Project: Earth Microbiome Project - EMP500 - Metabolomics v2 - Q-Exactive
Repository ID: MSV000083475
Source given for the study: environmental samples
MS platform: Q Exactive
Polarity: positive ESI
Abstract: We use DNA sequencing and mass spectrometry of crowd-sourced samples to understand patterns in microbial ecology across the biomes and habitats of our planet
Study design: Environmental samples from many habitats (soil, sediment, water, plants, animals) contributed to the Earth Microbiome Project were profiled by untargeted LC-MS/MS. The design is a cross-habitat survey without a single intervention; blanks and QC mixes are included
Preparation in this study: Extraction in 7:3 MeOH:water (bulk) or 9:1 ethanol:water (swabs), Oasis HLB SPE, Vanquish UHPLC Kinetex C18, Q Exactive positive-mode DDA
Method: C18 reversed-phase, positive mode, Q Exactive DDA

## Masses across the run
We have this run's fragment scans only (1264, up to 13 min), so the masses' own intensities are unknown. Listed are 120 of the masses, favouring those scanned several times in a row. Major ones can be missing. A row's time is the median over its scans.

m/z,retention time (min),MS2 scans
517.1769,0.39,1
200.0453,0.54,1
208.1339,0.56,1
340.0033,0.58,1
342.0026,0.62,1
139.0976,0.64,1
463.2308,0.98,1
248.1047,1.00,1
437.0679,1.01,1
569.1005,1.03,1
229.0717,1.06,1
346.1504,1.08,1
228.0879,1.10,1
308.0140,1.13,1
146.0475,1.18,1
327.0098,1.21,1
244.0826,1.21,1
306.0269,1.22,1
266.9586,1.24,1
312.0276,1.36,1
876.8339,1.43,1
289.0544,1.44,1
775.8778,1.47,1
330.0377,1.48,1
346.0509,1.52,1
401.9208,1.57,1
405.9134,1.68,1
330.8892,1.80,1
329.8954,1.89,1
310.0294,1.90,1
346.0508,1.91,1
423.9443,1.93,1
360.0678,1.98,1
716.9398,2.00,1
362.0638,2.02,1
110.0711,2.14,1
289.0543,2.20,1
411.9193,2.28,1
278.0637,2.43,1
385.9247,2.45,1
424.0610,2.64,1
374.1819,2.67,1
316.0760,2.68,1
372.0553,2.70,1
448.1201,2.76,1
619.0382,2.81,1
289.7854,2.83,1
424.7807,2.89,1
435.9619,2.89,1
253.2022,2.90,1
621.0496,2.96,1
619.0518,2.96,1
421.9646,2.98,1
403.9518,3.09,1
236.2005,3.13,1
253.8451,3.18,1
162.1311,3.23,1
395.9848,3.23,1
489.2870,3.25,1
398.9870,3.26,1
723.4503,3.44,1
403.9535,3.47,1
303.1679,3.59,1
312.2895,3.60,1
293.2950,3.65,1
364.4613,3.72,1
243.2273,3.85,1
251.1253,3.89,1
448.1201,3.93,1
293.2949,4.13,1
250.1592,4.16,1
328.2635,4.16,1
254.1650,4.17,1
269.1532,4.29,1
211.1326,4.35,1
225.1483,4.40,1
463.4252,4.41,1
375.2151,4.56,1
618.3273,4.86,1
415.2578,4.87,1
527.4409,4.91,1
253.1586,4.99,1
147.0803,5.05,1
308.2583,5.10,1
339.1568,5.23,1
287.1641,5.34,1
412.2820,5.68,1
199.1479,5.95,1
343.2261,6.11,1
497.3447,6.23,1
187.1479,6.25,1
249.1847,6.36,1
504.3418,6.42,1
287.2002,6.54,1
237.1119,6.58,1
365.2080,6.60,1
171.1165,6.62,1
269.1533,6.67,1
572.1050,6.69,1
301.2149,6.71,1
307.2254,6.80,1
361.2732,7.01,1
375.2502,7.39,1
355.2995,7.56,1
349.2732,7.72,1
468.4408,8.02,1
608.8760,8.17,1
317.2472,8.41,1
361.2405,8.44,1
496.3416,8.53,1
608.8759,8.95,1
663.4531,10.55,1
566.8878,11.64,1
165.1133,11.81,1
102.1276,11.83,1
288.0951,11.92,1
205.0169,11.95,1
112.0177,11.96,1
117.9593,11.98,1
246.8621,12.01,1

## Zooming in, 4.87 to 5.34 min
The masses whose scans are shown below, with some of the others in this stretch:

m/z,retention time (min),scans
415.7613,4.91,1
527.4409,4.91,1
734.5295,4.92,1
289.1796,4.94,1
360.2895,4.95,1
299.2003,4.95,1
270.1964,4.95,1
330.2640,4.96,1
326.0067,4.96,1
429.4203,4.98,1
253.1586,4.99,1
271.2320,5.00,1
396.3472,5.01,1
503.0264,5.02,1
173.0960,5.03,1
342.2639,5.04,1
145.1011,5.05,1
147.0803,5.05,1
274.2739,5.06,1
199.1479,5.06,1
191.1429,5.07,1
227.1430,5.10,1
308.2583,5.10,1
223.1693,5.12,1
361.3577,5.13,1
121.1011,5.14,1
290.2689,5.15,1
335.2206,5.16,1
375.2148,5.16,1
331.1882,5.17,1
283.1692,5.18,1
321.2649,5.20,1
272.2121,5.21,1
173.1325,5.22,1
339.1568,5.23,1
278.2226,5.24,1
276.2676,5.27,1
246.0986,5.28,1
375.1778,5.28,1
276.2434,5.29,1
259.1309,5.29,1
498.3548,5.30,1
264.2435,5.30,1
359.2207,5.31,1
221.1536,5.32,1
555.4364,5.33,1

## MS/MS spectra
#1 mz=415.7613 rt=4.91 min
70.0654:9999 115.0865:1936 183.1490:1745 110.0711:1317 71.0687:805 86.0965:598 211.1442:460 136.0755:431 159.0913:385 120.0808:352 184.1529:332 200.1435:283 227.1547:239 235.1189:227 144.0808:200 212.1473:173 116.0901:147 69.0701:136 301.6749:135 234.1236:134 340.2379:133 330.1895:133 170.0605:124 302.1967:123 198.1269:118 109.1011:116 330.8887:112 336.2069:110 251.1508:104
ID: Fragments with one fitting formula: 115.0865 C5H11N2O+, 110.0711 C5H8N3+, 86.0965 C5H12N+, 70.0654 C4H8N+.

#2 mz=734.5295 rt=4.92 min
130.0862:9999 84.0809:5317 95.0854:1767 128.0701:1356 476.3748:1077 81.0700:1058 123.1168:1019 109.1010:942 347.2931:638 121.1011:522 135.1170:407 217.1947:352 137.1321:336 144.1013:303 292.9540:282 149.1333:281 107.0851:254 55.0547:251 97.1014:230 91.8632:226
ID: Composition C41H72N3O8+; not identified further. Likely class: Carboxylic acids and derivatives.
Peaks: 135.1170: C10H15+ | 130.0862: C6H12NO2+ | 128.0701: C6H10NO2+ | 123.1168: C9H15+ | 121.1011: C9H13+ | 109.1010: C8H13+ | 95.0854: C7H11+ | 84.0809: C5H10N+ | 81.0700: C6H9+

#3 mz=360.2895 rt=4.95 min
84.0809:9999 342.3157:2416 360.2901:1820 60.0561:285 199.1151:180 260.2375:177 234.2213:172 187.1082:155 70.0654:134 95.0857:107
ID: Composition C23H38NO2+; not identified further.
Possible structures for C23H37NO2 [M+H]+ (probability): 0.19 CC12CC3OC3CC1CCC1C2CCC2(C)C(O)C(N3CCCC3)CC12 | 0.03 CC12CCC3C(CCC4CC(O)C(N5CCCC5)CC43C)C1CCC2=O | 0.03 CC12CCC(O)CC1=CCC1C2CCC2(C)C1CC(O)C2N1CCCC1 | 0.75 something else
Peaks: 360.2901: precursor | 84.0809: C5H10N+

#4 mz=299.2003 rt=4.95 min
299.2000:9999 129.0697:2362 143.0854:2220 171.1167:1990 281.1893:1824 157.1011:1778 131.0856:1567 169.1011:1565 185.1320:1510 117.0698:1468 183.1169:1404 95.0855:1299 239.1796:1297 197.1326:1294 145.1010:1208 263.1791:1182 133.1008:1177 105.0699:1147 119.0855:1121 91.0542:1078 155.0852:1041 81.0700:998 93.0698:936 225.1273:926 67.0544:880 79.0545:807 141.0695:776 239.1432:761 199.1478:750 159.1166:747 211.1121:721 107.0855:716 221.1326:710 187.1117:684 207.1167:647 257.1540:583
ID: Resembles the [M+H-H2O]+ spectrum of FA 20:5;O (m/z 301.2162); the precursor differs by -H2. Ion formula C20H27O2+. The scaffold is a hypothesis.
Peaks: 299.2000: precursor | 281.1893: C20H25O+ (loss of H2O) | 263.1791: C20H23+ (loss of 2 H2O) | 239.1796: C18H23+ (loss of C2H4O2) | 211.1121: C15H15O+ (loss of C5H12O) | 199.1478: C15H19+ | 197.1326: C15H17+ | 185.1320: C14H17+ | 183.1169: C14H15+ | 171.1167: C13H15+ | 169.1011: C13H13+ | 159.1166: C12H15+ | 157.1011: C12H13+ | 155.0852: C12H11+ | 145.1010: C11H13+ | 143.0854: C11H11+ | 141.0695: C11H9+ | 133.1008: C10H13+ | 131.0856: C10H11+ | 129.0697: C10H9+ | 119.0855: C9H11+ | 117.0698: C9H9+ | 107.0855: C8H11+ | 105.0699: C8H9+ | 95.0855: C7H11+ | 93.0698: C7H9+ | 91.0542: C7H7+ | 81.0700: C6H9+ | 79.0545: C6H7+ | 67.0544: C5H7+

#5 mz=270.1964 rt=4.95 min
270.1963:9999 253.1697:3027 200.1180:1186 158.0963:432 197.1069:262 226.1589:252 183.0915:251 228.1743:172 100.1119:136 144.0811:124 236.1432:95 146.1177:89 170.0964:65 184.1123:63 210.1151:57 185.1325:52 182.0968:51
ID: Ion C17H24N3+, likely [M+H]+ of C17H23N3; structure open.
Peaks: 270.1963: precursor | 253.1697: C17H21N2+ (loss of NH3) | 228.1743: C16H22N+ (loss of CH2N2) | 226.1589: C16H20N+ (loss of CH4N2) | 200.1180: C12H14N3+ (loss of C5H10) | 197.1069: C13H13N2+ (loss of C4H11N) | 183.0915: C12H11N2+ (loss of C5H13N) | 158.0963: C11H12N+ | 144.0811: C10H10N+ | 100.1119: C6H14N+

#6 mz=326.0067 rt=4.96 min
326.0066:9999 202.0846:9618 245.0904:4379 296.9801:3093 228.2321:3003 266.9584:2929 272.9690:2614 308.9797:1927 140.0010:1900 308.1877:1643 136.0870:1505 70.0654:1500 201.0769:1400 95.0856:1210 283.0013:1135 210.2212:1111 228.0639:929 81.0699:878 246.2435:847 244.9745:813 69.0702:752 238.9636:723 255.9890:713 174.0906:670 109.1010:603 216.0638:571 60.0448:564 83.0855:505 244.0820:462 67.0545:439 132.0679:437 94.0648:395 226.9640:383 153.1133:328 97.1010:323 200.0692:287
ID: Mass differences fit NH3 to 308.9797, HNCO to 283.0013. Fragments with one fitting formula: 109.1010 C8H13+, 95.0856 C7H11+, 83.0855 C6H11+, 81.0699 C6H9+, 70.0654 C4H8N+, 69.0702 C5H9+, 60.0448 C2H6NO+.

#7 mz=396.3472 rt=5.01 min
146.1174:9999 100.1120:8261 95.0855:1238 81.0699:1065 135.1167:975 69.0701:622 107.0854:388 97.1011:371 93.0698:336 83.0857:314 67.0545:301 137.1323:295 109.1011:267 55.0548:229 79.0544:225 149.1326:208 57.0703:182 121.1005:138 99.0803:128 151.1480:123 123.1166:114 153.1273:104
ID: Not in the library, but it fragments like FA 17:1 amide of leucine offset by +14.0157 = +CH2. That gives C24H45NO3 ([M+H]+). Reads as one more CH2 (methylated form or homolog).
Peaks: 151.1480: C11H19+ | 149.1326: C11H17+ | 146.1174: C7H16NO2+ | 137.1323: C10H17+ | 135.1167: C10H15+ | 123.1166: C9H15+ | 121.1005: C9H13+ | 109.1011: C8H13+ | 107.0854: C8H11+ | 100.1120: C6H14N+ | 99.0803: C6H11O+ | 97.1011: C7H13+ | 95.0855: C7H11+ | 93.0698: C7H9+ | 83.0857: C6H11+ | 81.0699: C6H9+ | 79.0544: C6H7+ | 69.0701: C5H9+ | 67.0545: C5H7+ | 57.0703: C4H9+ | 55.0548: C4H7+

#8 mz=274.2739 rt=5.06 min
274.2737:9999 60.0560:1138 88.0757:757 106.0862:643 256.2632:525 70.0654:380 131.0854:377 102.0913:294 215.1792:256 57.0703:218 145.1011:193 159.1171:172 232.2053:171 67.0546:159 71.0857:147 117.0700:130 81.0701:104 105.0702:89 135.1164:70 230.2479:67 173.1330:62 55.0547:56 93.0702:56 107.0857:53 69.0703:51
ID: Composition C16H36NO2+; not identified further.
Peaks: 274.2737: precursor | 256.2632: C16H34NO+ (loss of H2O) | 230.2479: C14H32NO+ (loss of C2H4O) | 135.1164: C10H15+ | 107.0857: C8H11+ | 93.0702: C7H9+ | 81.0701: C6H9+ | 71.0857: C5H11+ | 69.0703: C5H9+ | 67.0546: C5H7+ | 57.0703: C4H9+ | 55.0547: C4H7+

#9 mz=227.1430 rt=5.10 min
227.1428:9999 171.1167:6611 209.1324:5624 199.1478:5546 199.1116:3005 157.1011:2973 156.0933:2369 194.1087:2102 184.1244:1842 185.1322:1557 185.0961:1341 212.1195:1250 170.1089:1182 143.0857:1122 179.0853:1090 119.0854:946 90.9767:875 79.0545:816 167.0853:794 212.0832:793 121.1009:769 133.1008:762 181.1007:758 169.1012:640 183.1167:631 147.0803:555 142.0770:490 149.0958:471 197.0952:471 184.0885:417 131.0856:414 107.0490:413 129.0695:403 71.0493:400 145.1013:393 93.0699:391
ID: Composition C16H19O+; not identified further.
Peaks: 227.1428: precursor | 212.1195: C15H16O+• | 209.1324: C16H17+ (loss of H2O) | 199.1478: C15H19+ (loss of CO) | 199.1116: C14H15O+ (loss of C2H4) | 197.0952: C14H13O+ (loss of C2H6) | 194.1087: C15H14+• | 185.1322: C14H17+ (loss of C2H2O) | 185.0961: C13H13O+ (loss of C3H6) | 184.1244: C14H16+• | 183.1167: C14H15+ (loss of C2H4O) | 181.1007: C14H13+ (loss of C2H6O) | 179.0853: C14H11+ | 171.1167: C13H15+ (loss of C3H4O) | 170.1089: C13H14+• | 169.1012: C13H13+ (loss of C3H6O) | 167.0853: C13H11+ (loss of C3H8O) | 157.1011: C12H13+ (loss of C4H6O) | 156.0933: C12H12+• | 149.0958: C10H13O+ (loss of C6H6) | 147.0803: C10H11O+ (loss of C6H8) | 145.1013: C11H13+ (loss of C5H6O) | 143.0857: C11H11+ (loss of C5H8O) | 133.1008: C10H13+ (loss of C6H6O) | 131.0856: C10H11+ (loss of C6H8O) | 129.0695: C10H9+ (loss of C6H10O) | 121.1009: C9H13+ | 119.0854: C9H11+ | 107.0490: C7H7O+ | 93.0699: C7H9+ | 79.0545: C6H7+ | 71.0493: C4H7O+

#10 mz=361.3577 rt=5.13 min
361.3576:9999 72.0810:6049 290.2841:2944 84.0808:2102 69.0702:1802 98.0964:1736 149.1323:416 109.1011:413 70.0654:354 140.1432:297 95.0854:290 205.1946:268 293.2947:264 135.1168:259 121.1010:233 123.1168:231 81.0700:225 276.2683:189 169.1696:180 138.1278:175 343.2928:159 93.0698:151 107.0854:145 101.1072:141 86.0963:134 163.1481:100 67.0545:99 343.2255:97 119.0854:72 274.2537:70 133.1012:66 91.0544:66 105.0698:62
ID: Ion C24H45N2+, likely [M+H]+ of C24H44N2; structure open.
Peaks: 361.3576: precursor | 293.2947: C19H37N2+ (loss of C5H8) | 290.2841: C20H36N+ (loss of C4H9N) | 205.1946: C15H25+ | 149.1323: C11H17+ | 140.1432: C9H18N+ | 135.1168: C10H15+ | 109.1011: C8H13+ | 98.0964: C6H12N+ | 95.0854: C7H11+ | 84.0808: C5H10N+ | 72.0810: C4H10N+ | 70.0654: C4H8N+ | 69.0702: C5H9+

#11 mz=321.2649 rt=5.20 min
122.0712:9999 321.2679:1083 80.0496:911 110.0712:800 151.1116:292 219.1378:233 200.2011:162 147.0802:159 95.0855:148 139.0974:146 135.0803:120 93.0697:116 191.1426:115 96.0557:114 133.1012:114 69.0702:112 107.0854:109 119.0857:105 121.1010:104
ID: Tentative formulas, best first: C18H33N4O+, score 0.80. If right, neutral C18H32N4O, [M+H]+. Assuming C18H33N4O+: fragment formulas: 122.0712 C6H8N3+, 110.0712 C5H8N3+, 80.0496 C5H6N+.

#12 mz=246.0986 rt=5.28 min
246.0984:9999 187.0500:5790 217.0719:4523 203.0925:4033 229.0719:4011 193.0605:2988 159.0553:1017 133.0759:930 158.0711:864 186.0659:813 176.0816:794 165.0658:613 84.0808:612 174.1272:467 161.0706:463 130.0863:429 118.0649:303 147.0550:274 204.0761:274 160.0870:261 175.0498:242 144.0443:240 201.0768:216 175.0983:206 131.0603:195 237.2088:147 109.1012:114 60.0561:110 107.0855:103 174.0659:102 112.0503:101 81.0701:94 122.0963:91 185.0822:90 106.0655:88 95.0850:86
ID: Tentatively N=C1NC(=O)C(=C2CCNC(=O)c3[nH]ccc32)N1 or a related isomer (C11H11N5O2, [M+H]+).
Possible structures for C11H11N5O2 [M+H]+ (probability): 0.36 N=C1NC(=O)C(=C2CCNC(=O)c3[nH]ccc32)N1 | 0.06 NC1=NC(=C2CNC(=O)c3[nH]ccc3C2)C(=O)N1 | 0.58 something else
Peaks: 246.0984: precursor | 229.0719: C11H9N4O2+ (loss of NH3) | 217.0719: C10H9N4O2+ (loss of CH3N) | 204.0761: C10H10N3O2+ (loss of CH2N2) | 203.0925: C10H11N4O+ (loss of HNCO) | 187.0500: C10H7N2O2+ (loss of CH5N3) | 186.0659: C10H8N3O+ (loss of CH4N2O) | 176.0816: C9H10N3O+ (loss of C2H2N2O) | 175.0498: C9H7N2O2+ (loss of C2H5N3) | 165.0658: C8H9N2O2+ (loss of C3H3N3) | 161.0706: C9H9N2O+ (loss of C2H3N3O) | 160.0870: C9H10N3+ (loss of C2H2N2O2) | 159.0553: C9H7N2O+ (loss of C2H5N3O) | 158.0711: C9H8N3+ (loss of C2H4N2O2) | 147.0550: C8H7N2O+ (loss of C3H5N3O) | 144.0443: C9H6NO+ | 133.0759: C8H9N2+ | 118.0649: C8H8N+

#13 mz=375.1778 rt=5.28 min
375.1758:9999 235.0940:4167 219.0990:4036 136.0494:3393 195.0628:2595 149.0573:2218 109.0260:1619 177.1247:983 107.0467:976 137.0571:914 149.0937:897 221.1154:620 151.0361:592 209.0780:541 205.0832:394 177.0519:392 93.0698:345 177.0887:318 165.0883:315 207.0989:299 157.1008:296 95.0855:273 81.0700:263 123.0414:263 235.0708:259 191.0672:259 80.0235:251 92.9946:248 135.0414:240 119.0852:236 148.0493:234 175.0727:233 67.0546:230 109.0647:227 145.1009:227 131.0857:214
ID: Ion formula probably C19H28NaO6+.
Peaks: 375.1758: precursor | 235.0940: C11H16NaO4+ | 221.1154: C11H18NaO3+ | 219.0990: C11H16NaO3+ | 209.0780: C9H14NaO4+ | 207.0989: C10H16NaO3+ | 205.0832: C10H14NaO3+ | 195.0628: C8H12NaO4+ | 191.0672: C9H12NaO3+ | 177.1247: C10H18NaO+ | 177.0887: C9H14NaO2+ | 177.0519: C8H10NaO3+ | 175.0727: C9H12NaO2+ | 165.0883: C8H14NaO2+ | 157.1008: C12H13+ | 151.0361: C6H8NaO3+ | 149.0937: C8H14NaO+ | 149.0573: C7H10NaO2+ | 145.1009: C11H13+ | 137.0571: C6H10NaO2+ | 135.0414: C6H8NaO2+ | 131.0857: C10H11+ | 123.0414: C5H8NaO2+ | 119.0852: C9H11+ | 109.0647: C7H9O+ | 109.0260: C4H6NaO2+ | 107.0467: C5H8NaO+ | 95.0855: C7H11+ | 93.0698: C7H9+ | 92.9946: C3H2NaO2+ | 81.0700: C6H9+ | 67.0546: C5H7+

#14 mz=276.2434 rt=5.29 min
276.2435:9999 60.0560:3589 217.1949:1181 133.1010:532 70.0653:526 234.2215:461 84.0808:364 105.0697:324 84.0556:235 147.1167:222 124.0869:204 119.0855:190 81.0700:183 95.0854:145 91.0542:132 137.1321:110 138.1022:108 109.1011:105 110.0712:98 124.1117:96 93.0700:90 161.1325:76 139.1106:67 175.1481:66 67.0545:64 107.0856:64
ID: Ion C17H30N3+, likely [M+H]+ of C17H29N3; structure open.
Possible structures for C17H29N3 [M+H]+ (probability): 0.35 CCCCCC=C1C(C)CC2CCC3NC(N)=NC1C23 | 0.09 CCCCC1C2=C3C(CCC3NC(N)=N2)CC1CCC | 0.56 something else
Peaks: 276.2435: precursor | 234.2215: C16H28N+ (loss of CH2N2) | 217.1949: C16H25+ (loss of CH5N3) | 147.1167: C11H15+ | 133.1010: C10H13+ | 124.0869: C6H10N3+ | 119.0855: C9H11+ | 105.0697: C8H9+ | 95.0854: C7H11+ | 84.0808: C5H10N+ | 84.0556: C3H6N3+ | 81.0700: C6H9+ | 70.0653: C4H8N+

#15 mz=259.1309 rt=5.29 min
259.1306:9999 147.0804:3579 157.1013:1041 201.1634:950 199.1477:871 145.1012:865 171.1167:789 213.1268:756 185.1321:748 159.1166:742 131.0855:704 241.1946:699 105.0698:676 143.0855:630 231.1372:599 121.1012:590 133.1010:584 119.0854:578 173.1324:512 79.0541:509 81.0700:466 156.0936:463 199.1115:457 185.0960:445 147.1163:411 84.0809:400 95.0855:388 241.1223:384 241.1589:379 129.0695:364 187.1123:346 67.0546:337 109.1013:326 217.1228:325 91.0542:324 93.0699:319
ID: Tentative formulas, best first: C10H20N4O2P+, score 0.25. Fragments with one fitting formula: 173.1324 C13H17+, 171.1167 C13H15+, 159.1166 C12H15+, 147.1163 C11H15+, 145.1012 C11H13+, 133.1010 C10H13+, 131.0855 C10H11+, 129.0695 C10H9+, 121.1012 C9H13+, 119.0854 C9H11+, 109.1013 C8H13+, 105.0698 C8H9+, 95.0855 C7H11+, 93.0699 C7H9+, 91.0542 C7H7+, 84.0809 C5H10N+, 81.0700 C6H9+, 79.0541 C6H7+, 67.0546 C5H7+.

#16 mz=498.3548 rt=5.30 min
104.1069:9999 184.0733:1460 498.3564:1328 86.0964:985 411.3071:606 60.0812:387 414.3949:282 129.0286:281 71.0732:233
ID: Ion C24H53NO7P+, likely [M+H]+ of C24H52NO7P; structure open. Likely class: Glycerophospholipids.
Peaks: 498.3564: precursor | 184.0733: C5H15NO4P+ | 104.1069: C5H14NO+ | 86.0964: C5H12N+

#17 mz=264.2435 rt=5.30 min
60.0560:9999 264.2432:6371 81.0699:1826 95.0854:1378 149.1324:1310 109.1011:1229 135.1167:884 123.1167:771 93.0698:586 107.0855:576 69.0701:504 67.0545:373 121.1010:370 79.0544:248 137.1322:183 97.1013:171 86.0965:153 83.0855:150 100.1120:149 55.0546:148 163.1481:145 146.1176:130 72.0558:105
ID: [M+H]+ of C16H29N3; best candidate, uncertain: 2-[(2E,6E)-3,7,11-trimethyldodeca-2,6,10-trienyl]guanidine, CC(C)=CCCC(C)=CCCC(C)=CCN=C(N)N.
Possible structures for C16H29N3 [M+H]+ (probability): 0.64 2-[(2E,6E)-3,7,11-trimethyldodeca-2,6,10-trienyl]guanidine, CC(C)=CCCC(C)=CCCC(C)=CCN=C(N)N | 0.36 something else
Peaks: 264.2432: precursor | 149.1324: C11H17+ | 135.1167: C10H15+ | 123.1167: C9H15+ | 109.1011: C8H13+ | 107.0855: C8H11+ | 95.0854: C7H11+ | 93.0698: C7H9+ | 81.0699: C6H9+ | 69.0701: C5H9+

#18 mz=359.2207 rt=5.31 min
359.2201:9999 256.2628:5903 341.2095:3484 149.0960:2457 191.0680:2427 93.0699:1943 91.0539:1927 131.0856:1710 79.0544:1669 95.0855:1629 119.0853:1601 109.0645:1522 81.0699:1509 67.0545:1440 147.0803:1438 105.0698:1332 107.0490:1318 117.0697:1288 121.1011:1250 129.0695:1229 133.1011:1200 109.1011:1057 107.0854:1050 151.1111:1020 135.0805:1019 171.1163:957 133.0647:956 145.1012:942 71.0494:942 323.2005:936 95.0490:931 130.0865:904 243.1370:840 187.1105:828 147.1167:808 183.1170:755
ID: Mass differences fit H2O to 341.2095, 2 H2O to 323.2005. Fragments with one fitting formula: 171.1163 C13H15+, 151.1111 C10H15O+, 149.0960 C10H13O+, 147.1167 C11H15+, 145.1012 C11H13+, 135.0805 C9H11O+, 133.1011 C10H13+, 131.0856 C10H11+, 130.0865 C6H12NO2+, 129.0695 C10H9+, 121.1011 C9H13+, 119.0853 C9H11+, 117.0697 C9H9+, 109.1011 C8H13+, 109.0645 C7H9O+, 107.0854 C8H11+, 107.0490 C7H7O+, 105.0698 C8H9+, 95.0855 C7H11+, 95.0490 C6H7O+, 93.0699 C7H9+, 91.0539 C7H7+, 81.0699 C6H9+, 79.0544 C6H7+, 71.0494 C4H7O+, 67.0545 C5H7+.

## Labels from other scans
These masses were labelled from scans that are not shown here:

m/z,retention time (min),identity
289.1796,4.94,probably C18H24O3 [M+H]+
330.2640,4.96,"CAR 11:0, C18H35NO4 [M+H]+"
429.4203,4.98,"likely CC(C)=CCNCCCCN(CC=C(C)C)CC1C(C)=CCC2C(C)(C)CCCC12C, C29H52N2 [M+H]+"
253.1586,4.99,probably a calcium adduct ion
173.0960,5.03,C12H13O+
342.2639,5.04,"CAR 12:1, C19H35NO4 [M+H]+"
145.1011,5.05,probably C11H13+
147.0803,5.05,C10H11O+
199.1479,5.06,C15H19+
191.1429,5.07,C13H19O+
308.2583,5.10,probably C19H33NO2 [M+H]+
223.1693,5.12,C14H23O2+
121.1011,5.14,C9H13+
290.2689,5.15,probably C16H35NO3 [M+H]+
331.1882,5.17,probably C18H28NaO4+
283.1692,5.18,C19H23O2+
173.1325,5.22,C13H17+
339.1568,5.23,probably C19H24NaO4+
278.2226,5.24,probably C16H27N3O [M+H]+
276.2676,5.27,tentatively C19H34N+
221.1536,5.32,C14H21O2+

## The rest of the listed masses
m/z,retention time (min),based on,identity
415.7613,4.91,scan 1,unlabelled
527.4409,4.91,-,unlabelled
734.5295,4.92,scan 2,C41H72N3O8+
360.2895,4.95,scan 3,C23H38NO2+
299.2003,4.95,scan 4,C20H27O2+
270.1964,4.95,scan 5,probably C17H23N3 [M+H]+
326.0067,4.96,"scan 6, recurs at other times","unlabelled (perhaps background, or a peak's tail)"
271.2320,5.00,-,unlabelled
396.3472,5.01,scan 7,probably C24H45NO3 [M+H]+
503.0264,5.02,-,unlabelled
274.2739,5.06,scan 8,C16H36NO2+
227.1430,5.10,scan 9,C16H19O+
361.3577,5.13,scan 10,probably C24H44N2 [M+H]+
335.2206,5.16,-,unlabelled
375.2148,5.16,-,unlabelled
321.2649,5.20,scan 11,unlabelled
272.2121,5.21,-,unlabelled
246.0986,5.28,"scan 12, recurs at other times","tentatively N=C1NC(=O)C(=C2CCNC(=O)c3[nH]ccc32)N1 or an isomer, C11H11N5O2 [M+H]+ (perhaps background, or a peak's tail)"
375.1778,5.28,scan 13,tentatively C19H28NaO6+
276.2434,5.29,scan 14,probably C17H29N3 [M+H]+
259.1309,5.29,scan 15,unlabelled
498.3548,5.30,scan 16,probably C24H52NO7P [M+H]+
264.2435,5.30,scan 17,"tentatively 2-[(2E,6E)-3,7,11-trimethyldodeca-2,6,10-trienyl]guanidine, C16H29N3 [M+H]+"
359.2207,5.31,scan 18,unlabelled
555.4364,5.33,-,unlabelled